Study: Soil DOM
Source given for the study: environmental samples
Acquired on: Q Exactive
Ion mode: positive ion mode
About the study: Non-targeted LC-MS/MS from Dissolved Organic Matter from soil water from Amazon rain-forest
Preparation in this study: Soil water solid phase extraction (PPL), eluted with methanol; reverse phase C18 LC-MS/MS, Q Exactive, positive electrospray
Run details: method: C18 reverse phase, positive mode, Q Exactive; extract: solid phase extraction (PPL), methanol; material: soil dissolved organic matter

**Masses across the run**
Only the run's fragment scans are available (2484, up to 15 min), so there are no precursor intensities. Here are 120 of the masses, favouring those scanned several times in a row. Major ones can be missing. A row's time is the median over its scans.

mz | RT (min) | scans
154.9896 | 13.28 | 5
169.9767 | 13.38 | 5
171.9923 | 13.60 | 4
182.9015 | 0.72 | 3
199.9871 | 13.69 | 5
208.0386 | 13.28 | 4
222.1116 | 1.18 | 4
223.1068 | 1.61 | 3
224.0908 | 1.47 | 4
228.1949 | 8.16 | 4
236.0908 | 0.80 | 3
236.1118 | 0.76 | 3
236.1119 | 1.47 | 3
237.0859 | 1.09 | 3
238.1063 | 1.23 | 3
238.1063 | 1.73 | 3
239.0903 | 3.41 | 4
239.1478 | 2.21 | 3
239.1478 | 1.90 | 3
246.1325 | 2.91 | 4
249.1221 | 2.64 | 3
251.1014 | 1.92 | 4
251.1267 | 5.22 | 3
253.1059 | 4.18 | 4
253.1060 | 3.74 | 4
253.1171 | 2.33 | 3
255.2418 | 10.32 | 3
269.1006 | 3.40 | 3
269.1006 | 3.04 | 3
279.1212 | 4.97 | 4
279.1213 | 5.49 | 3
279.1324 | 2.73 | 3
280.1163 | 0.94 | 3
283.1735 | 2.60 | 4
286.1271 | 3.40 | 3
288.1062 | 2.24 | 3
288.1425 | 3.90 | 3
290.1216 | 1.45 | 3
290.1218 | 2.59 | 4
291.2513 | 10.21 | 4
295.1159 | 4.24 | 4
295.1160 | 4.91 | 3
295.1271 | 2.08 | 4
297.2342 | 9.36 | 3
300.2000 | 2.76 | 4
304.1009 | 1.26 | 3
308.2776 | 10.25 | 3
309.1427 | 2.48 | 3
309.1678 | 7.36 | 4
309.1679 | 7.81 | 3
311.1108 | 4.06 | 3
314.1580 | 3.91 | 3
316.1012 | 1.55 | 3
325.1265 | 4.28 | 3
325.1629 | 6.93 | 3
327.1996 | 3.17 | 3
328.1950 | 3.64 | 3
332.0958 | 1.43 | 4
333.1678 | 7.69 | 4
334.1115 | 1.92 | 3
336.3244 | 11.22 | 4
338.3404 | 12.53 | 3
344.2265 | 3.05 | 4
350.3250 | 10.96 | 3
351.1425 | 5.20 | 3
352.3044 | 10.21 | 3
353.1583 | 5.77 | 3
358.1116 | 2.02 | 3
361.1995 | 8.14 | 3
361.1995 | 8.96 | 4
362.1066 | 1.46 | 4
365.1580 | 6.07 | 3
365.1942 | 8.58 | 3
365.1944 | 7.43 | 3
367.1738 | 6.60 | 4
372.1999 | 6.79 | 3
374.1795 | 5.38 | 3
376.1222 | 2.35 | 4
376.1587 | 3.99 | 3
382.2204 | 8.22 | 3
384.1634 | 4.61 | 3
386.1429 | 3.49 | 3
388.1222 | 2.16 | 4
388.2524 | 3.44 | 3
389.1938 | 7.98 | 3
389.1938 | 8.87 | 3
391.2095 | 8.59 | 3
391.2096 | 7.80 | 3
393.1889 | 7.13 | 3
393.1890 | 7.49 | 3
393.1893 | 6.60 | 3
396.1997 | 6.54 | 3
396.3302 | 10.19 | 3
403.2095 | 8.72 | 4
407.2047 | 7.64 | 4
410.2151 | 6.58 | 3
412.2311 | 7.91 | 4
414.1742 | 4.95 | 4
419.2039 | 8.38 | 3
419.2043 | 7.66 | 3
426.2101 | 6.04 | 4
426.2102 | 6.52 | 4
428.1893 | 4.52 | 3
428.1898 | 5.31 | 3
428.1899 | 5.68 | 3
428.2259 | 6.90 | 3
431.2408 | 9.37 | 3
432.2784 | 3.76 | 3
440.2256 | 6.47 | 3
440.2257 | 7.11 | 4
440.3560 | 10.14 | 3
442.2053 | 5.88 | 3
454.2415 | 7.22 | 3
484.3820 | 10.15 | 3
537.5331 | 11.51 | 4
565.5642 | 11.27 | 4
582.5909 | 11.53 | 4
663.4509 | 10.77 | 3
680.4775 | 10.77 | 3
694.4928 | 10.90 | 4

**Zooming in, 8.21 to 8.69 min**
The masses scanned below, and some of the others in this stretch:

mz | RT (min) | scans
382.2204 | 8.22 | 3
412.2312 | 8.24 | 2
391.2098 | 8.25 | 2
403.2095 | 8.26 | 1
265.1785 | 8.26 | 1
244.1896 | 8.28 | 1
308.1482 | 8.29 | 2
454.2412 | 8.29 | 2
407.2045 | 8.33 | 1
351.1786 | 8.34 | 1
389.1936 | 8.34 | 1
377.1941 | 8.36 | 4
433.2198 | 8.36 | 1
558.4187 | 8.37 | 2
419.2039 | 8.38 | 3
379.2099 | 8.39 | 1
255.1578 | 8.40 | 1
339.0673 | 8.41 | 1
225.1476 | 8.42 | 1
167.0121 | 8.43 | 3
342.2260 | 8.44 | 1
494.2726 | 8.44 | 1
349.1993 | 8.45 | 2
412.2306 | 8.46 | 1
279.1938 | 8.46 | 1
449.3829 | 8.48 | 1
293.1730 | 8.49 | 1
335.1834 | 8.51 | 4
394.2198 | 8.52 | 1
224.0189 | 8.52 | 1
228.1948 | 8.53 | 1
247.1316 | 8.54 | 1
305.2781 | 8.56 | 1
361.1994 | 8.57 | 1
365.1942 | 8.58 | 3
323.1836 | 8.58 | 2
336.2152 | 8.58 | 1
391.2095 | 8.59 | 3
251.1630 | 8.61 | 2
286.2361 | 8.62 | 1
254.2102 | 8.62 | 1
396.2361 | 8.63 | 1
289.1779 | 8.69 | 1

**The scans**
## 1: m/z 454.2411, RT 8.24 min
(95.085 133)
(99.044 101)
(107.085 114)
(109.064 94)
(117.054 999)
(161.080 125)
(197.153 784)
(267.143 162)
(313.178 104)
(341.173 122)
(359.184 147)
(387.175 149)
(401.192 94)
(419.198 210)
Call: Ion C23H36NO8+, likely [M+NH4]+ of C23H32O8; structure open.
Peak formulas, by exact mass:
95.085 = C7H11+
99.044 = C5H7O2+
107.085 = C8H11+
109.064 = C7H9O+
117.054 = C5H9O3+
161.080 = C7H13O4+
197.153 = C12H21O2+
267.143 = C11H23O7+
313.178 = C20H25O3+
341.173 = C21H25O4+
359.184 = C21H27O5+

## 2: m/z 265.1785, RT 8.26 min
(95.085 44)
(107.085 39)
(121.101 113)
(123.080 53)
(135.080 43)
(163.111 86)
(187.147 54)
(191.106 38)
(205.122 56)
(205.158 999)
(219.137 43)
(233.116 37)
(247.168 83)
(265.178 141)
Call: Composition C16H25O3+; not identified further.
Peak formulas, by exact mass:
95.085 = C7H11+
121.101 = C9H13+
123.080 = C8H11O+
135.080 = C9H11O+
163.111 = C11H15O+
187.147 = C14H19+ (loss of C2H6O3)
205.122 = C13H17O2+ (loss of C3H8O)
205.158 = C14H21O+ (loss of C2H4O2)
219.137 = C14H19O2+ (loss of C2H6O)
247.168 = C16H23O2+ (loss of H2O)
265.178 = C16H25O3+ (precursor)

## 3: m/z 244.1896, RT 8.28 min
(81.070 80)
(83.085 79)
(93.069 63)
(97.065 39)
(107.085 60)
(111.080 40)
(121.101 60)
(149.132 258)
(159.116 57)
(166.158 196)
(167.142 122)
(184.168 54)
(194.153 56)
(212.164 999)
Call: Ion C13H26NO3+, likely [M+H]+ of C13H25NO3; structure open. Class: Fatty Acyls.
Peak formulas, by exact mass:
81.070 = C6H9+
83.085 = C6H11+
93.069 = C7H9+
107.085 = C8H11+
121.101 = C9H13+
149.132 = C11H17+
159.116 = C12H15+
166.158 = C11H20N+ (loss of C2H6O3)
167.142 = C11H19O+ (loss of C2H7NO2)
184.168 = C11H22NO+ (loss of C2H4O2)
194.153 = C12H20NO+
212.164 = C12H22NO2+ (loss of CH4O)

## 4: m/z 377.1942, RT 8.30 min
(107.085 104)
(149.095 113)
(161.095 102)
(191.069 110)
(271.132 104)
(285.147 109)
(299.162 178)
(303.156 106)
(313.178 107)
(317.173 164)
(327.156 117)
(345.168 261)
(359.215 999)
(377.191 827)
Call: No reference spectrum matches. No confident formula. Mass differences fit CH4O to 345.168, C2H4O2 to 317.173, CH2O2 + H2O to 313.178. Low-mass fragments fit 149.095 C10H13O+, 107.085 C8H11+.

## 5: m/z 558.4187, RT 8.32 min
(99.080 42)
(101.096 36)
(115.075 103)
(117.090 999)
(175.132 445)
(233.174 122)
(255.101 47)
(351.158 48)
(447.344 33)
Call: Tentatively PPG (9), CC(O)COC(C)COC(C)COC(C)COC(C)COC(C)COC(C)COC(C)COC(C)CO (C27H56O10, [M+NH4]+). Class: Organooxygen compounds.
Peak formulas, by exact mass:
99.080 = C6H11O+
115.075 = C6H11O2+
117.090 = C6H13O2+
175.132 = C9H19O3+
233.174 = C12H25O4+
Ranked candidates for C27H56O10 [M+NH4]+:
PPG (9), CC(O)COC(C)COC(C)COC(C)COC(C)COC(C)COC(C)COC(C)COC(C)CO: 66%
none of these: 34%

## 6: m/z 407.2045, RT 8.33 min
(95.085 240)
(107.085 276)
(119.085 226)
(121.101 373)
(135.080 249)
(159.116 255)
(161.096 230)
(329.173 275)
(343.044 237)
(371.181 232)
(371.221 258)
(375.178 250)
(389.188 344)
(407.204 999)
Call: Ion C22H31O7+, likely [M+H]+ of C22H30O7; structure open.
Peak formulas, by exact mass:
95.085 = C7H11+
107.085 = C8H11+
119.085 = C9H11+
121.101 = C9H13+
135.080 = C9H11O+
159.116 = C12H15+
161.096 = C11H13O+
329.173 = C20H25O4+ (loss of C2H6O3)
375.178 = C21H27O6+ (loss of CH4O)
407.204 = C22H31O7+ (precursor)

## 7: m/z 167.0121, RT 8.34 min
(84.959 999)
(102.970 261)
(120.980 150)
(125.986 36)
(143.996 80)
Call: Likely inorganic or metal-containing ion.

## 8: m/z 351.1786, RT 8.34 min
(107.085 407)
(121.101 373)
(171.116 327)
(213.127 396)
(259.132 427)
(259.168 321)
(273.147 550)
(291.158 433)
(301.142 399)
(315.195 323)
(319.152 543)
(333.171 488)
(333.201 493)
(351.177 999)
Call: Ion C19H27O6+, likely [M+H]+ of C19H26O6; structure open.
Peak formulas, by exact mass:
107.085 = C8H11+
121.101 = C9H13+
171.116 = C13H15+
213.127 = C15H17O+
259.132 = C16H19O3+ (loss of C3H8O3)
259.168 = C17H23O2+ (loss of C2H4O4)
273.147 = C17H21O3+ (loss of C2H6O3)
291.158 = C17H23O4+ (loss of C2H4O2)
301.142 = C18H21O4+
351.177 = C19H27O6+ (precursor)

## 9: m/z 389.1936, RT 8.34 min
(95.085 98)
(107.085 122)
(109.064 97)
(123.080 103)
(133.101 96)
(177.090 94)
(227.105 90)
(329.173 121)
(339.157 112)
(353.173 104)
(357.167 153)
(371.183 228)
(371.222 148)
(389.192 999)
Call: Elutes with scan 6, and together they fit one molecule, C22H30O7, as [M+H]+ there and [M+H-H2O]+ here. That would make the ion C22H29O6+.
Peak formulas, by exact mass:
95.085 = C7H11+
107.085 = C8H11+
109.064 = C7H9O+
123.080 = C8H11O+
133.101 = C10H13+
177.090 = C11H13O2+
227.105 = C15H15O2+
329.173 = C20H25O4+ (loss of C2H4O2)
339.157 = C21H23O4+
353.173 = C22H25O4+ (loss of 2 H2O)
371.183 = C22H27O5+ (loss of H2O)
389.192 = C22H29O6+ (precursor)

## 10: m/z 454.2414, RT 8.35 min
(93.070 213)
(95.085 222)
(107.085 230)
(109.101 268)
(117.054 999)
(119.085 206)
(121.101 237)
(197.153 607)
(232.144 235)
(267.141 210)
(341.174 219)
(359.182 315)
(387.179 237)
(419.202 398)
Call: Ion C23H36NO8+, likely [M+NH4]+ of C23H32O8; structure open.
Peak formulas, by exact mass:
93.070 = C7H9+
95.085 = C7H11+
107.085 = C8H11+
109.101 = C8H13+
117.054 = C5H9O3+
119.085 = C9H11+
121.101 = C9H13+
197.153 = C12H21O2+
232.144 = C15H20O2+•
341.174 = C21H25O4+
387.179 = C22H27O6+

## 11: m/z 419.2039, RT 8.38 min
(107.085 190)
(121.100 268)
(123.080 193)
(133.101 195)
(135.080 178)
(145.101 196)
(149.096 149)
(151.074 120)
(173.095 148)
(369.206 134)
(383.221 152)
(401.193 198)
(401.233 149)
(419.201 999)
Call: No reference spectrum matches. Formula candidates: C22H26F3N4O+ 0.89. If right, neutral C22H25F3N4O, [M+H]+. Under C22H26F3N4O+: peaks explained: 401.193 C22H24F3N4+, 369.206 C21H26FN4O+, 173.095 C12H13O+, 149.096 C10H13O+, 145.101 C11H13+, 135.080 C9H11O+, 133.101 C10H13+, 123.080 C8H11O+, 121.100 C9H13+, 107.085 C8H11+. Mass differences fit H2O to 401.193.

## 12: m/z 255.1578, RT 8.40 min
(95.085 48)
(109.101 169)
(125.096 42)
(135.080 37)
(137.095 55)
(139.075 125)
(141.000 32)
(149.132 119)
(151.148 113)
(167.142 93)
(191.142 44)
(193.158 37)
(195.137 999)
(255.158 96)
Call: Composition C14H23O4+; not identified further.
Peak formulas, by exact mass:
95.085 = C7H11+
109.101 = C8H13+
125.096 = C8H13O+
137.095 = C9H13O+
139.075 = C8H11O2+
149.132 = C11H17+
151.148 = C11H19+
167.142 = C11H19O+ (loss of C3H4O3)
191.142 = C13H19O+ (loss of CH2O2 + H2O)
195.137 = C12H19O2+ (loss of C2H4O2)
255.158 = C14H23O4+ (precursor)

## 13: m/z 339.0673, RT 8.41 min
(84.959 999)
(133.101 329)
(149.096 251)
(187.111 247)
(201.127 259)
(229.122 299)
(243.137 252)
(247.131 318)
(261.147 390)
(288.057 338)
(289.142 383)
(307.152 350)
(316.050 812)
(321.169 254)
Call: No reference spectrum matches. No confident formula. Low-mass fragments fit 133.101 C10H13+.

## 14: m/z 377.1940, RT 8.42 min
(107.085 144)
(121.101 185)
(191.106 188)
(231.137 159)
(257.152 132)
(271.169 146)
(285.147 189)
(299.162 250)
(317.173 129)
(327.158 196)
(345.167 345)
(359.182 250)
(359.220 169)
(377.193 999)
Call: Composition C21H29O6+; not identified further.
Peak formulas, by exact mass:
107.085 = C8H11+
121.101 = C9H13+
191.106 = C12H15O2+
231.137 = C15H19O2+
257.152 = C17H21O2+
271.169 = C18H23O2+
285.147 = C18H21O3+ (loss of C3H8O3)
299.162 = C19H23O3+ (loss of C2H6O3)
317.173 = C19H25O4+ (loss of C2H4O2)
327.158 = C20H23O4+
377.193 = C21H29O6+ (precursor)

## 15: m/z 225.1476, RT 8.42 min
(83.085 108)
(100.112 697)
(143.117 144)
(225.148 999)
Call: Tentative composition C13H21O3+. This ion alone may not settle the call.

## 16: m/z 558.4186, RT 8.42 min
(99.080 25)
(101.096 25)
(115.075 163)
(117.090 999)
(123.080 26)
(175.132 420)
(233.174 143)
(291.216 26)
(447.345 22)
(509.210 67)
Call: Tentatively PPG (9), CC(O)COC(C)COC(C)COC(C)COC(C)COC(C)COC(C)COC(C)COC(C)CO (C27H56O10, [M+NH4]+).
Peak formulas, by exact mass:
115.075 = C6H11O2+
117.090 = C6H13O2+
175.132 = C9H19O3+
233.174 = C12H25O4+
Ranked candidates for C27H56O10 [M+NH4]+:
PPG (9), CC(O)COC(C)COC(C)COC(C)COC(C)COC(C)COC(C)COC(C)COC(C)CO: 66%
none of these: 34%

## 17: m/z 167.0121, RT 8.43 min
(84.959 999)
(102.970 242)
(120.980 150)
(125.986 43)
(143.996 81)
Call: Likely inorganic or metal-containing ion.

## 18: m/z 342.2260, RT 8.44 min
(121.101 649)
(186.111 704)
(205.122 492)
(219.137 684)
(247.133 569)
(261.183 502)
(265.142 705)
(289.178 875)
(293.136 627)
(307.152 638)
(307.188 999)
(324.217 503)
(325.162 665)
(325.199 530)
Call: Composition C18H32NO5+; not identified further.
Peak formulas, by exact mass:
121.101 = C9H13+
186.111 = C9H16NO3+
247.133 = C15H19O3+
265.142 = C15H21O4+
289.178 = C18H25O3+ (loss of 2 H2O + NH3)
307.188 = C18H27O4+ (loss of H2O + NH3)
324.217 = C18H30NO4+ (loss of H2O)
325.199 = C18H29O5+ (loss of NH3)

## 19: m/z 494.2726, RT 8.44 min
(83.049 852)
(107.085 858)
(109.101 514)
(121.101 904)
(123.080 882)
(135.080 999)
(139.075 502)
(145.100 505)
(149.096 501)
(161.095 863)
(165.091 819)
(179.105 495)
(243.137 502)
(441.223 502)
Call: Tentative composition C26H40NO8+.
Peak formulas, by exact mass:
83.049 = C5H7O+
107.085 = C8H11+
109.101 = C8H13+
121.101 = C9H13+
123.080 = C8H11O+
135.080 = C9H11O+
139.075 = C8H11O2+
145.100 = C11H13+
149.096 = C10H13O+
161.095 = C11H13O+
165.091 = C10H13O2+
179.105 = C11H15O2+
243.137 = C16H19O2+
Ranked candidates for C26H36O8 [M+NH4]+:
Dihydrogedunic Acid, Methyl Ester, COC(=O)C1OC(=O)C2OC23C1(C)CCC1C2(C)CCC(=O)C(C)(C)C2CC(OC(C)=O)C13C: 21%
none of these: 79%

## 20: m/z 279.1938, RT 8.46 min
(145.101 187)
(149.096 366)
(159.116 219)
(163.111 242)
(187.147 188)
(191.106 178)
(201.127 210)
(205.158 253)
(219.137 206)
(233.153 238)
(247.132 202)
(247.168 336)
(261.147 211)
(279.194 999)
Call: Composition C17H27O3+; not identified further.
Peak formulas, by exact mass:
145.101 = C11H13+
149.096 = C10H13O+
159.116 = C12H15+
163.111 = C11H15O+
187.147 = C14H19+ (loss of C3H8O3)
191.106 = C12H15O2+ (loss of C5H12O)
201.127 = C14H17O+
205.158 = C14H21O+ (loss of C3H6O2)
219.137 = C14H19O2+ (loss of C3H8O)
233.153 = C15H21O2+ (loss of C2H6O)
247.168 = C16H23O2+ (loss of CH4O)
279.194 = C17H27O3+ (precursor)

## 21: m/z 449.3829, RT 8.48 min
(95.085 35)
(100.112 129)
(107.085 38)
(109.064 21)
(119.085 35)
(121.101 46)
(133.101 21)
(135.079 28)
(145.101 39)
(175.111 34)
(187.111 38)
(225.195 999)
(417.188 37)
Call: Composition C26H49N4O2+; not identified further.
Peak formulas, by exact mass:
100.112 = C6H14N+
121.101 = C9H13+
225.195 = C13H25N2O+

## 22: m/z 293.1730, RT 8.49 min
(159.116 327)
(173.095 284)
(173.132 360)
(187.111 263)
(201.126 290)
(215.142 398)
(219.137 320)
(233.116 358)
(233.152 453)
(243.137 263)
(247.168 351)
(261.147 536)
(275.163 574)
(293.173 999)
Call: Composition C17H25O4+; not identified further.
Peak formulas, by exact mass:
159.116 = C12H15+
173.095 = C12H13O+
173.132 = C13H17+
187.111 = C13H15O+
201.126 = C14H17O+ (loss of C3H8O3)
215.142 = C15H19O+ (loss of C2H6O3)
219.137 = C14H19O2+ (loss of C3H6O2)
233.116 = C14H17O3+ (loss of C3H8O)
233.152 = C15H21O2+ (loss of C2H4O2)
243.137 = C16H19O2+
247.168 = C16H23O2+ (loss of CH2O2)
261.147 = C16H21O3+ (loss of CH4O)
275.163 = C17H23O3+ (loss of H2O)
293.173 = C17H25O4+ (precursor)

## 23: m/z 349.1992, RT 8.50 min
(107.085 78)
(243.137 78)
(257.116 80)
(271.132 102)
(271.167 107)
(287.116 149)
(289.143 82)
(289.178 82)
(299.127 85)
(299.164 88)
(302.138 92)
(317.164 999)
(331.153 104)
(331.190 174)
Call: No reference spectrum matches. No confident formula. Low-mass fragments fit 107.085 C8H11+.

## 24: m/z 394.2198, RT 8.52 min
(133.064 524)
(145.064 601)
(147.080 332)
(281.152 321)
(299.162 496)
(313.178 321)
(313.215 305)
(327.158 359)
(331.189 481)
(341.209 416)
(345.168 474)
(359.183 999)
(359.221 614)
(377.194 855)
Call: Ion C21H32NO6+, likely [M+NH4]+ of C21H28O6; structure open.
Peak formulas, by exact mass:
133.064 = C9H9O+
145.064 = C10H9O+
147.080 = C10H11O+
281.152 = C19H21O2+
299.162 = C19H23O3+
313.178 = C20H25O3+
327.158 = C20H23O4+
331.189 = C20H27O4+ (loss of CH5NO2)
345.168 = C20H25O5+
359.183 = C21H27O5+ (loss of H2O + NH3)
377.194 = C21H29O6+ (loss of NH3)

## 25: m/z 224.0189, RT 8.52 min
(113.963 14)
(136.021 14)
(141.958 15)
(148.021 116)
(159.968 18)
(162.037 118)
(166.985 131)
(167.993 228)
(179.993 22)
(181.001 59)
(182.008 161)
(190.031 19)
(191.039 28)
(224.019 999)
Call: Likely 1-(1,3-benzothiazol-2-ylsulfanyl)propan-2-one, CC(=O)CSc1nc2ccccc2s1 (C10H9NOS2, [M+H]+). Class: Benzothiazoles.
Peak formulas, by exact mass:
136.021 = C7H6NS+ (*c1nc2ccccc2s1)
148.021 = C8H6NS+ (loss of C2H4OS)
162.037 = C9H8NS+ (loss of CH2OS)
166.985 = C7H5NS2+•
167.993 = C7H6NS2+ (*Sc1nc2ccccc2s1)
179.993 = C8H6NS2+ (loss of C2H4O)
181.001 = C8H7NS2+•
182.008 = C8H8NS2+ (loss of C2H2O)
190.031 = C10H8NOS+ (loss of H2S)
191.039 = C10H9NOS+•
224.019 = C10H10NOS2+ (precursor)
Ranked candidates for C10H9NOS2 [M+H]+:
1-(1,3-benzothiazol-2-ylsulfanyl)propan-2-one, CC(=O)CSc1nc2ccccc2s1: 76%
none of these: 24%

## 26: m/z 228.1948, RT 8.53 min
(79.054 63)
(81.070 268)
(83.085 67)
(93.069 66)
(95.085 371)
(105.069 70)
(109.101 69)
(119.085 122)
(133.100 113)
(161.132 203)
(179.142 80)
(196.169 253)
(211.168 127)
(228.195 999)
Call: Composition C13H26NO2+; not identified further.
Peak formulas, by exact mass:
79.054 = C6H7+
81.070 = C6H9+
83.085 = C6H11+
93.069 = C7H9+
95.085 = C7H11+
105.069 = C8H9+
109.101 = C8H13+
119.085 = C9H11+
133.100 = C10H13+
161.132 = C12H17+
179.142 = C12H19O+
196.169 = C12H22NO+ (loss of CH4O)
211.168 = C13H23O2+ (loss of NH3)
228.195 = C13H26NO2+ (precursor)

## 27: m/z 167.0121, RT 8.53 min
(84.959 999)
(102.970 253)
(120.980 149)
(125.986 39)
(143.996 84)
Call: Likely inorganic or metal-containing ion.

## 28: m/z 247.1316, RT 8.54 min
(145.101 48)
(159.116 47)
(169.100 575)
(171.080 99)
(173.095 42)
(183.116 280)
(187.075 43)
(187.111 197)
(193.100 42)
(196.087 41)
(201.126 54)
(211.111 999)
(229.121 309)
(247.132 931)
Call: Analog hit: 10,12-dihydroxy-9-methyl-4,13-dimethylene-6-oxatricyclo[7.4.0.0<3,7>]tridecan- 5-one | C=C1C(=O)OC2CC3(C)C(O)CC(O)C(=C)C3CC12 | [M+H]+ | delta -18.0106 | -H2O. Ion formula C15H19O3+. The link is tentative.
Peak formulas, by exact mass:
159.116 = C12H15+ (loss of C3H4O3)
169.100 = C13H13+ (loss of C2H6O3)
183.116 = C14H15+ (loss of CH2O2 + H2O)
187.111 = C13H15O+ (loss of C2H4O2)
193.100 = C15H13+ (loss of 3 H2O)
201.126 = C14H17O+ (loss of CH2O2)
211.111 = C15H15O+ (loss of 2 H2O)
229.121 = C15H17O2+ (loss of H2O)
247.132 = C15H19O3+ (precursor)

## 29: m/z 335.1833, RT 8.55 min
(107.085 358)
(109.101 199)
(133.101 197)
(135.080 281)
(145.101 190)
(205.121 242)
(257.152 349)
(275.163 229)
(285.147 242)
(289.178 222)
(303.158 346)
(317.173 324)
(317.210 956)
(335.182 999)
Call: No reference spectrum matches. No confident formula. Mass differences fit H2O to 317.173, CH4O to 303.158, CH2O2 to 289.178, C2H4O2 to 275.163. Low-mass fragments fit 145.101 C11H13+, 135.080 C9H11O+, 133.101 C10H13+, 109.101 C8H13+, 107.085 C8H11+.

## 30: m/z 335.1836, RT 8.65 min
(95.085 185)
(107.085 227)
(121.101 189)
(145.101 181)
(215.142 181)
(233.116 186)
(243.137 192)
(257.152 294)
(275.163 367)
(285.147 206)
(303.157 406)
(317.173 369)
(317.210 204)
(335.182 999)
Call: Composition C19H27O5+; not identified further.
Peak formulas, by exact mass:
95.085 = C7H11+
107.085 = C8H11+
121.101 = C9H13+
145.101 = C11H13+
215.142 = C15H19O+
233.116 = C14H17O3+
243.137 = C16H19O2+ (loss of C3H8O3)
257.152 = C17H21O2+ (loss of C2H6O3)
275.163 = C17H23O3+ (loss of C2H4O2)
285.147 = C18H21O3+
317.173 = C19H25O4+ (loss of H2O)
335.182 = C19H27O5+ (precursor)

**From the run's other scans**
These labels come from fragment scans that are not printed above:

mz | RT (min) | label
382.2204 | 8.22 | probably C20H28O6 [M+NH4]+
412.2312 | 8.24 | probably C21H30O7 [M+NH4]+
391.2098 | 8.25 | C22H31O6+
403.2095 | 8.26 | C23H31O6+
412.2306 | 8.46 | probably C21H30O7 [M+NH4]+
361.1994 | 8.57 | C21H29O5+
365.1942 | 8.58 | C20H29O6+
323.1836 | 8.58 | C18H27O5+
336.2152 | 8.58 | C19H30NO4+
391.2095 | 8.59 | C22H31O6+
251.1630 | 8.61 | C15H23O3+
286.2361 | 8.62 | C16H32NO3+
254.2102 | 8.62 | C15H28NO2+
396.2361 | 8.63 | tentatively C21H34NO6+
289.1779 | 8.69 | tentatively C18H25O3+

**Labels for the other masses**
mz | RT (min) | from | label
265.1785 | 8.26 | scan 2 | C16H25O3+
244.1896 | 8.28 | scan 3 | probably C13H25NO3 [M+H]+
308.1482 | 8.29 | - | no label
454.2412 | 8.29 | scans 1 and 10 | probably C23H32O8 [M+NH4]+
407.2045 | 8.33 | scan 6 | probably C22H30O7 [M+H]+
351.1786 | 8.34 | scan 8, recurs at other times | probably C19H26O6 [M+H]+ (perhaps background, or a peak's tail)
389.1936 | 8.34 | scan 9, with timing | probably [M+H-H2O]+ of the molecule that gives 407.2045 (C22H30O7)
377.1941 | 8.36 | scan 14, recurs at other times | C21H29O6+ (perhaps background, or a peak's tail)
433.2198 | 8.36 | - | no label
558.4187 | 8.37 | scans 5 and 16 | tentatively PPG (9), C27H56O10 [M+NH4]+, usually a lab contaminant
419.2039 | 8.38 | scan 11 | no label
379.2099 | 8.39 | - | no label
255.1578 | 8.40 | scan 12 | C14H23O4+
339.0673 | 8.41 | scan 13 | no label
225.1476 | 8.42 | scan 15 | tentatively C13H21O3+
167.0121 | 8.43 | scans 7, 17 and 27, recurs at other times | probably an inorganic or metal-containing ion (perhaps background, or a peak's tail)
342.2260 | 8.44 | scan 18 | C18H32NO5+
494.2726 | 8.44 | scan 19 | tentatively C26H40NO8+
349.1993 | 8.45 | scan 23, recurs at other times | no label (perhaps background, or a peak's tail)
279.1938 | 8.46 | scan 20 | C17H27O3+
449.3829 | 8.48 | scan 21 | C26H49N4O2+
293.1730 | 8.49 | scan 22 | C17H25O4+
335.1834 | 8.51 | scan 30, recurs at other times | C19H27O5+ (perhaps background, or a peak's tail)
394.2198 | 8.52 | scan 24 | probably C21H28O6 [M+NH4]+
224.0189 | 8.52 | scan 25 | likely 1-(1,3-benzothiazol-2-ylsulfanyl)propan-2-one, C10H9NOS2 [M+H]+, usually a lab contaminant
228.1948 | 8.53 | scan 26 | C13H26NO2+
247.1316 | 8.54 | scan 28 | C15H19O3+
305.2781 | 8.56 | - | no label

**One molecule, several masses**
- At 8.33 min, 2 masses probably come from one molecule, C22H30O7: 407.2045 [M+H]+ and 389.1936 [M+H-H2O]+.